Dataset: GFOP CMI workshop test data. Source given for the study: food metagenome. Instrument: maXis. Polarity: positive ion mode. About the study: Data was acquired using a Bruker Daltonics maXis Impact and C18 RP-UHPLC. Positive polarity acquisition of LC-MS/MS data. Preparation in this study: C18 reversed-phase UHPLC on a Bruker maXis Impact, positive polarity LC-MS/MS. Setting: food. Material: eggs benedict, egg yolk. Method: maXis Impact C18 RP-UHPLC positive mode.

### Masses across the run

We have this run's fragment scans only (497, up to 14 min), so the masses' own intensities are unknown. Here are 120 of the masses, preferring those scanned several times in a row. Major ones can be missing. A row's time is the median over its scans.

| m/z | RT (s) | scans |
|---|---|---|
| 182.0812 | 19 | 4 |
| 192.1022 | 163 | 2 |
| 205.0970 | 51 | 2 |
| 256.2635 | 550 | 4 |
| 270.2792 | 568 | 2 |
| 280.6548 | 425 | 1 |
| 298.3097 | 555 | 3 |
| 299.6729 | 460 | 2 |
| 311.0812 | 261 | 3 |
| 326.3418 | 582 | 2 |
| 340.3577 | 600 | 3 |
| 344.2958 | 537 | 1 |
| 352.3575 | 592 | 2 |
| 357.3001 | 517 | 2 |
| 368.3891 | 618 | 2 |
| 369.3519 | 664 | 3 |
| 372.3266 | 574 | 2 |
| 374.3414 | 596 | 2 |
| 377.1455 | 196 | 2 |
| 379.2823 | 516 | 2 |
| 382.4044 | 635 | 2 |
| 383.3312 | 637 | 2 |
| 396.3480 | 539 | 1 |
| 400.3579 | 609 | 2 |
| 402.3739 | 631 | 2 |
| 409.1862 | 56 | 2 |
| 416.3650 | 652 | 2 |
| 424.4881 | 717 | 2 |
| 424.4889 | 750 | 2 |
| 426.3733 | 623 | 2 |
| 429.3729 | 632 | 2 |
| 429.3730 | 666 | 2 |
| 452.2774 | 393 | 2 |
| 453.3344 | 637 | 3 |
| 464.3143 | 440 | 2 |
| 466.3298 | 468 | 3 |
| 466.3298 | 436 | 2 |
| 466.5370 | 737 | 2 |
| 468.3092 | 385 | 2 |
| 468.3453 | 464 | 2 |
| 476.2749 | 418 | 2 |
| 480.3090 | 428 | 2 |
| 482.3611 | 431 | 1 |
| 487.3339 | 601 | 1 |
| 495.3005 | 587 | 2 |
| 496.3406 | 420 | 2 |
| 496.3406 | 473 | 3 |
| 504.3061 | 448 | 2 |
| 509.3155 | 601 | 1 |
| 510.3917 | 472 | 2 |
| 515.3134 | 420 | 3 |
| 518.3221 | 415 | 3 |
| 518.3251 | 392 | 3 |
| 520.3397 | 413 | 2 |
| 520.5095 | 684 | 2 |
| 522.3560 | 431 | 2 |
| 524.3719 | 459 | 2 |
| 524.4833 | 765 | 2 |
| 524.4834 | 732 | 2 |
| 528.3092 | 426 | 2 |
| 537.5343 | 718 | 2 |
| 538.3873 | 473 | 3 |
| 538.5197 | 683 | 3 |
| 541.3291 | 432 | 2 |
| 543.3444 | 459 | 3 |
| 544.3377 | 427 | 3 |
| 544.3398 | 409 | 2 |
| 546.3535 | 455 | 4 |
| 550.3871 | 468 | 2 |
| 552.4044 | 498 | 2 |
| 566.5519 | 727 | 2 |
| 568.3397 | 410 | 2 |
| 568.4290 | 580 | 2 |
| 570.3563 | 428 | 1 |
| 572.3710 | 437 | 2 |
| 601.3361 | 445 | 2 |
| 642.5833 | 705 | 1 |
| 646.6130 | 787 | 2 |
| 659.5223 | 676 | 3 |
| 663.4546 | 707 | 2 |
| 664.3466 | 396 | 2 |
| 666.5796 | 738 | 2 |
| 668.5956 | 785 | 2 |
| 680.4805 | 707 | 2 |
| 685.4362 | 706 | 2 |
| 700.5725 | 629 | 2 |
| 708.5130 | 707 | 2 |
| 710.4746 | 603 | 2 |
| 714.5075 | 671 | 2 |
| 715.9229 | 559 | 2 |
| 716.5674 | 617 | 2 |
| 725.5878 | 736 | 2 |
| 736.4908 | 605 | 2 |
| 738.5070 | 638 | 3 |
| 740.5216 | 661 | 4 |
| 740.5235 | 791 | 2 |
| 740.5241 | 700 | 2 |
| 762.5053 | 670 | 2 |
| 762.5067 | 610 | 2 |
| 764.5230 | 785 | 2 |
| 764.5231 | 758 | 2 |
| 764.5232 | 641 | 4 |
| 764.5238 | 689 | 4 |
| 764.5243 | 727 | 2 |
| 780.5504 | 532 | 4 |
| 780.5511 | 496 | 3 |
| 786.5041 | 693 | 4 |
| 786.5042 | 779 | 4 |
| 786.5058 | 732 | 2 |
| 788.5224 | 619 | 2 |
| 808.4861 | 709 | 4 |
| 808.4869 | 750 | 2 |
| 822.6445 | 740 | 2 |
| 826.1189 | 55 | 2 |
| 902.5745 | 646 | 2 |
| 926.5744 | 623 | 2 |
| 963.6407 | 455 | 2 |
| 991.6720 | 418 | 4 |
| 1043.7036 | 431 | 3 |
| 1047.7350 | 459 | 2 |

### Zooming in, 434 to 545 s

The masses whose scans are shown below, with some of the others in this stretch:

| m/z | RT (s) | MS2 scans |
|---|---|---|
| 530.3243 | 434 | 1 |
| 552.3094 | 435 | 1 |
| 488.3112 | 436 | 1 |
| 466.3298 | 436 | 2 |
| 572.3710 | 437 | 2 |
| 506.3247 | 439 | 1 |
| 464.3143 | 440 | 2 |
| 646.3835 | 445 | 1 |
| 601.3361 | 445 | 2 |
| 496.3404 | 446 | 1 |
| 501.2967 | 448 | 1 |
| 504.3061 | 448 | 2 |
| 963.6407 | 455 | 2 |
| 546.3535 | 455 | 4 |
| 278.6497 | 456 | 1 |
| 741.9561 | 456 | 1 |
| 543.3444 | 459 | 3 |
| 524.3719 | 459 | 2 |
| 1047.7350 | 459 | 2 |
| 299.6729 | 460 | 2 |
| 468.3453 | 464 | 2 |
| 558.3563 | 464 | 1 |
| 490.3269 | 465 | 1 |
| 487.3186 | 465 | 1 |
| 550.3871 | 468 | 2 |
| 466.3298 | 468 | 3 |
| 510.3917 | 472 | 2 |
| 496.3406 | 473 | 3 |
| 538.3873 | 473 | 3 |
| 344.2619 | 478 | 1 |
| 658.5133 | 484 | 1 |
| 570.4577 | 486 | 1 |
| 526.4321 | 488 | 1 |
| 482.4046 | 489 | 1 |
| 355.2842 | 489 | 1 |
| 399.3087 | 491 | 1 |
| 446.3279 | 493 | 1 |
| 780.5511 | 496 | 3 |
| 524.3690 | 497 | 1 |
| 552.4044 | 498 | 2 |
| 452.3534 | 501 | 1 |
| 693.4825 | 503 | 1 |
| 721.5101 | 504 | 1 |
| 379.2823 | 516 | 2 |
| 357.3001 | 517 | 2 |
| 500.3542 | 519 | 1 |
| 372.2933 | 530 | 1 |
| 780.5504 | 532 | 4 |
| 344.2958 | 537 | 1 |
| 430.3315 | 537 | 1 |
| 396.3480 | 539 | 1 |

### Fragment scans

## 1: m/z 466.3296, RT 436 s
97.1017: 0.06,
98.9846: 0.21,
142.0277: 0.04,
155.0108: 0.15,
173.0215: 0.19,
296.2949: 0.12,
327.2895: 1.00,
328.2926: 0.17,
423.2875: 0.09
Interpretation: Ion C23H49NO6P+, likely [M+H]+ of C23H48NO6P; structure open. Likely class: Glycerophospholipids.
Assigned peaks:
  97.1017 = C7H13+
  98.9846 = H4O4P+
  155.0108 = C3H8O5P+
  173.0215 = C3H10O6P+
  296.2949 = C19H38NO+
  327.2895 = C20H39O3+
  423.2875 = C21H44O6P+ (C2H5N lost)

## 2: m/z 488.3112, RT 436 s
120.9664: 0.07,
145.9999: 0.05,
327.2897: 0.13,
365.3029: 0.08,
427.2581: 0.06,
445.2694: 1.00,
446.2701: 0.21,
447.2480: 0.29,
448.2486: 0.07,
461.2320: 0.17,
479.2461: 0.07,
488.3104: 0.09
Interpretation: Appears at about the same time as scan 1, and together they fit one molecule, C23H48NO6P, as [M+H]+ there and [M+Na]+ here. Likely the lipid LPE O-18:1 (C23H48NO6P, [M+Na]+). This ion alone may not settle the call.
Assigned peaks:
  145.9999 = C4H5NO3P+
  327.2897 = C20H39O3+
  365.3029 = C21H42NaO3+
  427.2581 = C21H41NaO5P+ (C2H7NO lost)
  445.2694 = C21H43NaO6P+ (C2H5N lost)
  488.3104 = C23H48NNaO6P+ precursor

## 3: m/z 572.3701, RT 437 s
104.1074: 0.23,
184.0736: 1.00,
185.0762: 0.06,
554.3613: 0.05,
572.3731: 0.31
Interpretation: Level 3: LPC 22:4 | C30H54NO7P | [M+H]+.
Assigned peaks:
  104.1074 = C5H14NO+
  184.0736 = C5H15NO4P+
  554.3613 = C30H53NO6P+ (H2O lost)
  572.3731 = C30H55NO7P+ precursor

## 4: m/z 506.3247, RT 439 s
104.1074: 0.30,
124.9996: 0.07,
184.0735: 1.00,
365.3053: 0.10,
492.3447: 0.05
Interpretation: Ion formula C25H49NO7P+; adduct and structure open.
Assigned peaks:
  104.1074 = C5H14NO+
  124.9996 = C2H6O4P+
  184.0735 = C5H15NO4P+
  365.3053 = C23H41O3+

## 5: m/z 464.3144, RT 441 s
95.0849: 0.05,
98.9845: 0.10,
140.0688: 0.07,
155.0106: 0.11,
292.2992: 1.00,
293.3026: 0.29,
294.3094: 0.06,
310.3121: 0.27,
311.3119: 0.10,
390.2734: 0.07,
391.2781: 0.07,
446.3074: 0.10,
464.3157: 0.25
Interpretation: Ion C23H47NO6P+, likely [M+H]+ of C23H46NO6P; structure open. Likely class: Glycerophospholipids.
Chance of each structure for C23H46NO6P [M+H]+:
  CCCCCC=CCC=CCCCCCCCCNCCOP(=O)(O)OCC(O)CO (in silico) (14%)
  other (86%)
Assigned peaks:
  95.0849 = C7H11+
  98.9845 = H4O4P+
  155.0106 = C3H8O5P+
  292.2992 = C20H38N+
  310.3121 = C20H40NO+
  464.3157 = C23H47NO6P+ precursor

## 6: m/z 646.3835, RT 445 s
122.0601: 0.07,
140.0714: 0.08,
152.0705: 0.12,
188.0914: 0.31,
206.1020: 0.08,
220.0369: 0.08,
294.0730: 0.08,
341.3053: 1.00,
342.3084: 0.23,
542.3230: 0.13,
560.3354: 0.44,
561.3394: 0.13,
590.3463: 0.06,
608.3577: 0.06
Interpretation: Small ions: 140.0714 C7H10NO2+, 122.0601 C7H8NO+. No formula scored well. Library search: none.

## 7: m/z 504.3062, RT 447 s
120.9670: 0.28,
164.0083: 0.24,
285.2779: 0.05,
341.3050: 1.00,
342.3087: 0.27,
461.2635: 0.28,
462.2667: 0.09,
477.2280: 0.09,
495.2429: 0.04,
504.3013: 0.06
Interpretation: Likely the lipid LPE 18:0 (C23H48NO7P, [M+Na]+).
Assigned peaks:
  164.0083 = C2H8NNaO4P+
  341.3050 = C21H41O3+
  461.2635 = C21H43NaO7P+ (C2H5N lost)
  504.3013 = C23H48NNaO7P+ precursor

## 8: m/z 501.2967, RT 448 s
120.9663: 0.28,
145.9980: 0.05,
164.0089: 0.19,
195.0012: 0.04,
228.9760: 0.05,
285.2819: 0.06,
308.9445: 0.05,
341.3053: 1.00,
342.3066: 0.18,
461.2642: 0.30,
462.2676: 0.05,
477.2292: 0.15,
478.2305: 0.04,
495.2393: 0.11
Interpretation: Best ion formula, uncertain: C24H47NaO7P+. This ion alone may not settle the call.
Assigned peaks:
  341.3053 = C21H41O3+
  461.2642 = C21H43NaO7P+ (C3H4 lost)

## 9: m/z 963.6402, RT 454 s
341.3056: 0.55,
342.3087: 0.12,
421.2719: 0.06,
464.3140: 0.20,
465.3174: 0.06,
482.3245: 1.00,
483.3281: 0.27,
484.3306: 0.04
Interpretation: Ion formula C46H97N2O14P2+; adduct and structure open.
Assigned peaks:
  341.3056 = C21H41O3+
  464.3140 = C23H47NO6P+
  482.3245 = C23H49NO7P+

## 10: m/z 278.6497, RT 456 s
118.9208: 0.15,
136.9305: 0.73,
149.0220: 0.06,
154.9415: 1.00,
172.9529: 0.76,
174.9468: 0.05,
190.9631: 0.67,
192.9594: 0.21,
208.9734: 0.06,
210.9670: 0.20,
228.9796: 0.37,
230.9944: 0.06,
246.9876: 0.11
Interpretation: Reads as inorganic or metal-containing ion.

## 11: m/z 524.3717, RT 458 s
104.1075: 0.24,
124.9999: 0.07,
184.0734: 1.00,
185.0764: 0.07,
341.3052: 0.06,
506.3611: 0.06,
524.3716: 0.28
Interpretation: lysophosphatidylcholine; LPC 18:0; C26H54NO7P; [M+H]+. Branching and the place of the chain on the backbone are not determined.
Assigned peaks:
  104.1075 = C5H14NO+
  124.9999 = C2H6O4P+
  184.0734 = C5H15NO4P+
  341.3052 = C21H41O3+
  506.3611 = C26H53NO6P+ (H2O lost)
  524.3716 = C26H55NO7P+ precursor

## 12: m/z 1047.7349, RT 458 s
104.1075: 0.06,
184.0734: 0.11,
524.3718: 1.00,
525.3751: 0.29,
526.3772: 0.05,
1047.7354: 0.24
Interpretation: Elutes with scan 11, and together they fit one molecule, C26H54NO7P, as [M+H]+ there and [2M+H]+ here. That would make the ion C52H109N2O14P2+.

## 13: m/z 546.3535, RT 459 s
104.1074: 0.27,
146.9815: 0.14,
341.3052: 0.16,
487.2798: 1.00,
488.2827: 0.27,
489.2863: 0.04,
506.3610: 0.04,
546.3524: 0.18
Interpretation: Comes out with scan 11, and the two masses fit one molecule, C26H54NO7P, as [M+H]+ there and [M+Na]+ here. C26H54NO7P, seen as [M+Na]+: LPC 18:0. The spectrum gives chain length, not branching or attachment site.
Assigned peaks:
  104.1074 = C5H14NO+
  146.9815 = C2H5NaO4P+
  341.3052 = C21H41O3+
  487.2798 = C23H45NaO7P+ (C3H9N lost)
  546.3524 = C26H54NNaO7P+ precursor

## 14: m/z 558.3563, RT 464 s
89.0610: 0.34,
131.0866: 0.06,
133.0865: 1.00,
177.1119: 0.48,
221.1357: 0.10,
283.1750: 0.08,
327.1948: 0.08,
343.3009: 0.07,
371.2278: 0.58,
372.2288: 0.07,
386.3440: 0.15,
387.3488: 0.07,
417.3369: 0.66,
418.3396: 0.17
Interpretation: [M+H]+ of LPE 24:4, C29H52NO7P (rule-based lipid annotation).
Assigned peaks:
  131.0866 = C10H11+
  327.1948 = C14H32O6P+
  343.3009 = C24H39O+
  417.3369 = C27H45O3+

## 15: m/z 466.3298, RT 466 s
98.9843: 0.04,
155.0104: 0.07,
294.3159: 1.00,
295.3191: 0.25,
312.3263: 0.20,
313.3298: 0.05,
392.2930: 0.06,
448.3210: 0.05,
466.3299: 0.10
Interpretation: Ion C23H49NO6P+, likely [M+H]+ of C23H48NO6P; structure open.
Chance of each structure for C23H48NO6P [M+H]+:
  CCCCCCCCC=CCCCCCCCCNCCOP(=O)(O)OCC(O)CO (in silico) (9%)
  other (91%)
Assigned peaks:
  98.9843 = H4O4P+
  155.0104 = C3H8O5P+
  294.3159 = C20H40N+
  312.3263 = C20H42NO+
  392.2930 = C20H43NO4P+ (C3H6O2 lost)
  448.3210 = C23H47NO5P+ (H2O lost)
  466.3299 = C23H49NO6P+ precursor

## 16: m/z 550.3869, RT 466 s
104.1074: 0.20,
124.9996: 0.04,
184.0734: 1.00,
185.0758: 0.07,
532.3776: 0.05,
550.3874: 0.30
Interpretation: [M+H]+ of LPC 20:1, C28H56NO7P (rule-based lipid annotation). Double-bond position and branching are not determined.
Assigned peaks:
  104.1074 = C5H14NO+
  124.9996 = C2H6O4P+
  184.0734 = C5H15NO4P+
  532.3776 = C28H55NO6P+ (H2O lost)
  550.3874 = C28H57NO7P+ precursor

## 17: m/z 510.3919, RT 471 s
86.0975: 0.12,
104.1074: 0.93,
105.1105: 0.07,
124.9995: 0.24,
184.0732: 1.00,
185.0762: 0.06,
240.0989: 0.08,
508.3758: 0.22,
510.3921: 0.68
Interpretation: LPC O-18:0, C26H56NO6P, [M+H]+ (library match). The spectrum gives chain length, not branching or attachment site.
Assigned peaks:
  86.0975 = C5H12N+
  104.1074 = C5H14NO+
  124.9995 = C2H6O4P+
  184.0732 = C5H15NO4P+
  510.3921 = C26H57NO6P+ precursor

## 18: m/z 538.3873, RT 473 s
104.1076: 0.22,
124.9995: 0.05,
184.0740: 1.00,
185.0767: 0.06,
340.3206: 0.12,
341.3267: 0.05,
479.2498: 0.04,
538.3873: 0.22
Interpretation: [M+H]+ of LPC 19:0, C27H56NO7P (rule-based lipid annotation). Branching and the place of the chain on the backbone are not determined.
Assigned peaks:
  104.1076 = C5H14NO+
  124.9995 = C2H6O4P+
  184.0740 = C5H15NO4P+
  340.3206 = C21H42NO2+
  538.3873 = C27H57NO7P+ precursor

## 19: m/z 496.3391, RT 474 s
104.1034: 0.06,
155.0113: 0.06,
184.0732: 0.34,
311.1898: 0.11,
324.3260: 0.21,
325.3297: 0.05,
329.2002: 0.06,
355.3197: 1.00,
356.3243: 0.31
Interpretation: Ion formula C24H51NO7P+; adduct and structure open.
Assigned peaks:
  155.0113 = C3H8O5P+
  184.0732 = C5H15NO4P+
  324.3260 = C21H42NO+
  355.3197 = C22H43O3+

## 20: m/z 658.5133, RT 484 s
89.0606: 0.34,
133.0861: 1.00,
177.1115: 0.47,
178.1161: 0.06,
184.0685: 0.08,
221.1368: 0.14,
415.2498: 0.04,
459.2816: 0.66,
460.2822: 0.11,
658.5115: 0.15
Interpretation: Ion C33H72NO11+, likely [M+NH4]+ of C33H68O11; structure open.
Chance of each structure for C33H68O11 [M+NH4]+:
  CCCCCCCCCCCC(C)OCCOCCOCCOCCOCCOCCOCCOCCOCCOCCO (13%)
  C13-Alcohol-10-ethoxylate, CCCCCCCCCCCCCOCCOCCOCCOCCOCCOCCOCCOCCOCCOCCO (11%)
  other (76%)
Assigned peaks:
  89.0606 = C4H9O2+
  133.0861 = C6H13O3+
  177.1115 = C8H17O4+
  459.2816 = C20H43O11+
  658.5115 = C33H72NO11+ precursor

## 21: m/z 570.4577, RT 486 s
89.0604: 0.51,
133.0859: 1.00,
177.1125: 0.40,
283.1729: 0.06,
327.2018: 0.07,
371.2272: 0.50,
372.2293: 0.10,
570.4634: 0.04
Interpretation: Ion C29H64NO9+, likely [M+NH4]+ of C29H60O9; structure open.
Chance of each structure for C29H60O9 [M+NH4]+:
  CCCCCCCCCCCC(C)OCCOCCOCCOCCOCCOCCOCCOCCO (26%)
  CCCCCCCCCCCCCOCCOCCOCCOCCOCCOCCOCCOCCO (14%)
  CCCCCCCCCCC(CC)OCCOCCOCCOCCOCCOCCOCCOCCO (in silico) (4%)
  CCCCCCC(CCCCCC)OCCOCCOCCOCCOCCOCCOCCOCCO (in silico) (3%)
  other (53%)
Assigned peaks:
  89.0604 = C4H9O2+
  133.0859 = C6H13O3+
  177.1125 = C8H17O4+
  327.2018 = C14H31O8+
  371.2272 = C16H35O9+
  570.4634 = C29H64NO9+ precursor

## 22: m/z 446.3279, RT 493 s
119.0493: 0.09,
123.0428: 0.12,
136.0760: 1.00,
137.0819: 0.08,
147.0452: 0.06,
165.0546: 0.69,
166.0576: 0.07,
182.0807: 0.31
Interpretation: Ion formula C27H44NO4+; adduct and structure open.
Assigned peaks:
  119.0493 = C8H7O+
  136.0760 = C8H10NO+
  147.0452 = C9H7O2+
  165.0546 = C9H9O3+
  182.0807 = C9H12NO3+

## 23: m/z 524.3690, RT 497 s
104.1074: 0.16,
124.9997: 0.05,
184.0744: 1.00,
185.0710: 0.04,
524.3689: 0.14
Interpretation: [M+H]+ of LPC 18:0, C26H54NO7P (rule-based lipid annotation). Branching and the place of the chain on the backbone are not determined.
Assigned peaks:
  104.1074 = C5H14NO+
  124.9997 = C2H6O4P+
  184.0744 = C5H15NO4P+
  524.3689 = C26H55NO7P+ precursor

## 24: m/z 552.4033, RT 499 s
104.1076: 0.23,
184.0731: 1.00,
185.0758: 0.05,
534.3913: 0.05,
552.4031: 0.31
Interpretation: LPC 20:0, C28H58NO7P, [M+H]+; lysophosphatidylcholine by its class-specific fragments.
Assigned peaks:
  104.1076 = C5H14NO+
  184.0731 = C5H15NO4P+
  534.3913 = C28H57NO6P+ (H2O lost)
  552.4031 = C28H59NO7P+ precursor

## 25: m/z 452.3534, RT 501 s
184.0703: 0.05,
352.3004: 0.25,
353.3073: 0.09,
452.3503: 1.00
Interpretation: Ion formula C30H46NO2+; adduct and structure open.
Chance of each structure for C30H45NO2 [M+H]+:
  CCC(C)CCCN(CC(CCc1ccccc1)CCc1ccccc1)C(=O)OC(C)(C)C (6%)
  CCCCC(C)CN(CC(CCc1ccccc1)CCc1ccccc1)C(=O)OC(C)(C)C (5%)
  other (89%)
Assigned peaks:
  352.3004 = C25H38N+
  353.3073 = C25H39N+•
  452.3503 = C30H46NO2+ precursor

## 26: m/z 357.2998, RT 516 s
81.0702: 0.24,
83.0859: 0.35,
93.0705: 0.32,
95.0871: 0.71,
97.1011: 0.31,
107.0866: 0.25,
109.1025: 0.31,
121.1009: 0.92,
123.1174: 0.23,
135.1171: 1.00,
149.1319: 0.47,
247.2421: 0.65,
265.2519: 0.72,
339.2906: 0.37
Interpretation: [M+H]+ of MG 18:1, C21H40O4; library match, given at the level the spectrum supports.
Assigned peaks:
  81.0702 = C6H9+
  83.0859 = C6H11+
  93.0705 = C7H9+
  97.1011 = C7H13+
  107.0866 = C8H11+
  121.1009 = C9H13+
  123.1174 = C9H15+
  135.1171 = C10H15+
  149.1319 = C11H17+
  247.2421 = C18H31+
  265.2519 = C18H33O+ (C3H8O3 lost)
  339.2906 = C21H39O3+ (H2O lost)

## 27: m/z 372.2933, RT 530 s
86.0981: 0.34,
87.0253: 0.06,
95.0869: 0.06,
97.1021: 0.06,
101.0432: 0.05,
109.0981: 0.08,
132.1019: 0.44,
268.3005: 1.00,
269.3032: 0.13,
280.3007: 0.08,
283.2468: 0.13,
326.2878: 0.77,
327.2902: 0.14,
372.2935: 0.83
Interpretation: Ion C21H42NO2S+, likely [M+H]+ of C21H41NO2S; structure open. Likely class: Carboxylic acids and derivatives.
Chance of each structure for C21H41NO2S [M+H]+:
  CCCCCCCCCCCCCCCCCC1NC(C(=O)O)CS1 (in silico) (22%)
  other (78%)
Assigned peaks:
  97.1021 = C7H13+
  132.1019 = C6H14NO2+
  268.3005 = C18H38N+
  280.3007 = C19H38N+ (C2H4O2S lost)
  283.2468 = C18H35S+ (C3H7NO2 lost)
  326.2878 = C20H40NS+ (CH2O2 lost)
  372.2935 = C21H42NO2S+ precursor

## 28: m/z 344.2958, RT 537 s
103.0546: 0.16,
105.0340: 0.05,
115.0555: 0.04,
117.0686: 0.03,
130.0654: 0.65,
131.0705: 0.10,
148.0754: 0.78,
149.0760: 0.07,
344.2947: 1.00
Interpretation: Ion formula C23H38NO+; adduct and structure open.
Chance of each structure for C23H37NO [M+H]+:
  CCCCCCCCCCCCCCNC(=O)C=Cc1ccccc1 (in silico) (10%)
  CCCCCCCCCCCCCC[N+]([O-])=CC=Cc1ccccc1 (in silico) (8%)
  other (82%)
Assigned peaks:
  103.0546 = C8H7+
  105.0340 = C7H5O+
  130.0654 = C9H8N+
  148.0754 = C9H10NO+
  344.2947 = C23H38NO+ precursor

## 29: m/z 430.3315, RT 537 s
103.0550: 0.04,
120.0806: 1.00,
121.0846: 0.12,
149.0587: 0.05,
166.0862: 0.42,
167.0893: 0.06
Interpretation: Ion C27H44NO3+, likely [M+H]+ of C27H43NO3; structure open. Likely class: Carboxylic acids and derivatives.
Assigned peaks:
  103.0550 = C8H7+
  120.0806 = C8H10N+
  166.0862 = C9H12NO2+

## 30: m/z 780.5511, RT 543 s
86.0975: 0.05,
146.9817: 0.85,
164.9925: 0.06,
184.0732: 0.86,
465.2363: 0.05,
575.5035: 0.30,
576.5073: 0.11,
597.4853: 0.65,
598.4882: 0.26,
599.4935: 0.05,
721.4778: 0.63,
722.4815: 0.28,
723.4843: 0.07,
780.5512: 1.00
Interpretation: Ion formula C42H80NNaO8P+; adduct and structure open. Likely class: Glycerophospholipids.
Assigned peaks:
  86.0975 = C5H12N+
  146.9817 = C2H5NaO4P+
  164.9925 = C2H7NaO5P+
  465.2363 = C23H39NaO6P+
  721.4778 = C39H71NaO8P+ (C3H9N lost)
  780.5512 = C42H80NNaO8P+ precursor

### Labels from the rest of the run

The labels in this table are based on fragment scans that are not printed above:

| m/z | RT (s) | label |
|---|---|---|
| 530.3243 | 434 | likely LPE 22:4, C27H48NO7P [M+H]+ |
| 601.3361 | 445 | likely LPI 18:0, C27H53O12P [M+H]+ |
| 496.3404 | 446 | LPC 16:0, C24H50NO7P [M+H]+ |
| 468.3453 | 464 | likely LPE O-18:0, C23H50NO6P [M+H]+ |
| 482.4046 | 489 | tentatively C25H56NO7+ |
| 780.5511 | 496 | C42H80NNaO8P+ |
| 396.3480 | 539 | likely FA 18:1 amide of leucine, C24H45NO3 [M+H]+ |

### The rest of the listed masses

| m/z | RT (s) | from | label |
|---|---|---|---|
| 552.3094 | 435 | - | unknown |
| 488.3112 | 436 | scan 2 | likely LPE O-18:1, C23H48NO6P [M+Na]+ |
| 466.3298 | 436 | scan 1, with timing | probably [M+H]+ of the molecule that gives 488.3112 (likely LPE O-18:1) |
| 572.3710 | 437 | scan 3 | LPC 22:4, C30H54NO7P [M+H]+ |
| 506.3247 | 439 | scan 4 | C25H49NO7P+ |
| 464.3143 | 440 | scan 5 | probably C23H46NO6P [M+H]+ |
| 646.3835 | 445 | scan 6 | unknown |
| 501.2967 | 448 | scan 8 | tentatively C24H47NaO7P+ |
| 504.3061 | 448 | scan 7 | likely LPE 18:0, C23H48NO7P [M+Na]+ |
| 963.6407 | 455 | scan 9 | C46H97N2O14P2+ |
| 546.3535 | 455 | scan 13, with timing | probably [M+Na]+ of the molecule that gives 524.3719 (LPC 18:0) |
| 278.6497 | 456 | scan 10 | probably an inorganic or metal-containing ion |
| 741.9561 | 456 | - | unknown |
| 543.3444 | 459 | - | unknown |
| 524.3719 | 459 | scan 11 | LPC 18:0, C26H54NO7P [M+H]+ |
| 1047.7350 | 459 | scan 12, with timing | probably [2M+H]+ of the molecule that gives 524.3719 (LPC 18:0) |
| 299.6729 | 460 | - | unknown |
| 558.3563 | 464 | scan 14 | LPE 24:4, C29H52NO7P [M+H]+ |
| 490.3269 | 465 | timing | probably [M+Na]+ of the molecule that gives 468.3453 (likely LPE O-18:0) |
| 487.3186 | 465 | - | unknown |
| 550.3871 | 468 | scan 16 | LPC 20:1, C28H56NO7P [M+H]+ |
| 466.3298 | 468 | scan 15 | probably C23H48NO6P [M+H]+ |
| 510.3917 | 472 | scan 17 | putatively LPC O-18:0, C26H56NO6P [M+H]+ |
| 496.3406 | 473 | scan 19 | C24H51NO7P+ |
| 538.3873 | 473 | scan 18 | LPC 19:0, C27H56NO7P [M+H]+ |
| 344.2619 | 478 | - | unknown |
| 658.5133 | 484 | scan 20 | probably C33H68O11 [M+NH4]+ |
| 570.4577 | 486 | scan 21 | probably C29H60O9 [M+NH4]+ |
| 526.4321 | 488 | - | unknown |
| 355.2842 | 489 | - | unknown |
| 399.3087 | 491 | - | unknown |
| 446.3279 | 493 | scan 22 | C27H44NO4+ |
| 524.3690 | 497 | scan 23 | LPC 18:0, C26H54NO7P [M+H]+ |
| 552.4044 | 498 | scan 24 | LPC 20:0, C28H58NO7P [M+H]+ |
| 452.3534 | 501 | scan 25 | C30H46NO2+ |
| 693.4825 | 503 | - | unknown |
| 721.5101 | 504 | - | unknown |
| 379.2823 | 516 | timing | probably [M+Na]+ of the molecule that gives 357.3001 (putatively MG 18:1) |
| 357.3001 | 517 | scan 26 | putatively MG 18:1, C21H40O4 [M+H]+ |
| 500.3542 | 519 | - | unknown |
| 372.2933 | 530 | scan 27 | probably C21H41NO2S [M+H]+ |
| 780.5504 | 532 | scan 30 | C42H80NNaO8P+ |
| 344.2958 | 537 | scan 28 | C23H38NO+ |
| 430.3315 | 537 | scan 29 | probably C27H43NO3 [M+H]+ |

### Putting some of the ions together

- At 436 s, 2 masses probably come from one molecule, likely LPE O-18:1 (C23H48NO6P): 488.3112 [M+Na]+ and 466.3298 [M+H]+.
- At 459 s, 3 masses probably come from one molecule, LPC 18:0 (C26H54NO7P): 524.3719 [M+H]+, 546.3535 [M+Na]+ and 1047.7350 [2M+H]+.
- At 464 s, 2 masses probably come from one molecule, likely LPE O-18:0 (C23H50NO6P): 468.3453 [M+H]+ and 490.3269 [M+Na]+.
- At 517 s, 2 masses probably come from one molecule, putatively MG 18:1 (C21H40O4): 357.3001 [M+H]+ and 379.2823 [M+Na]+.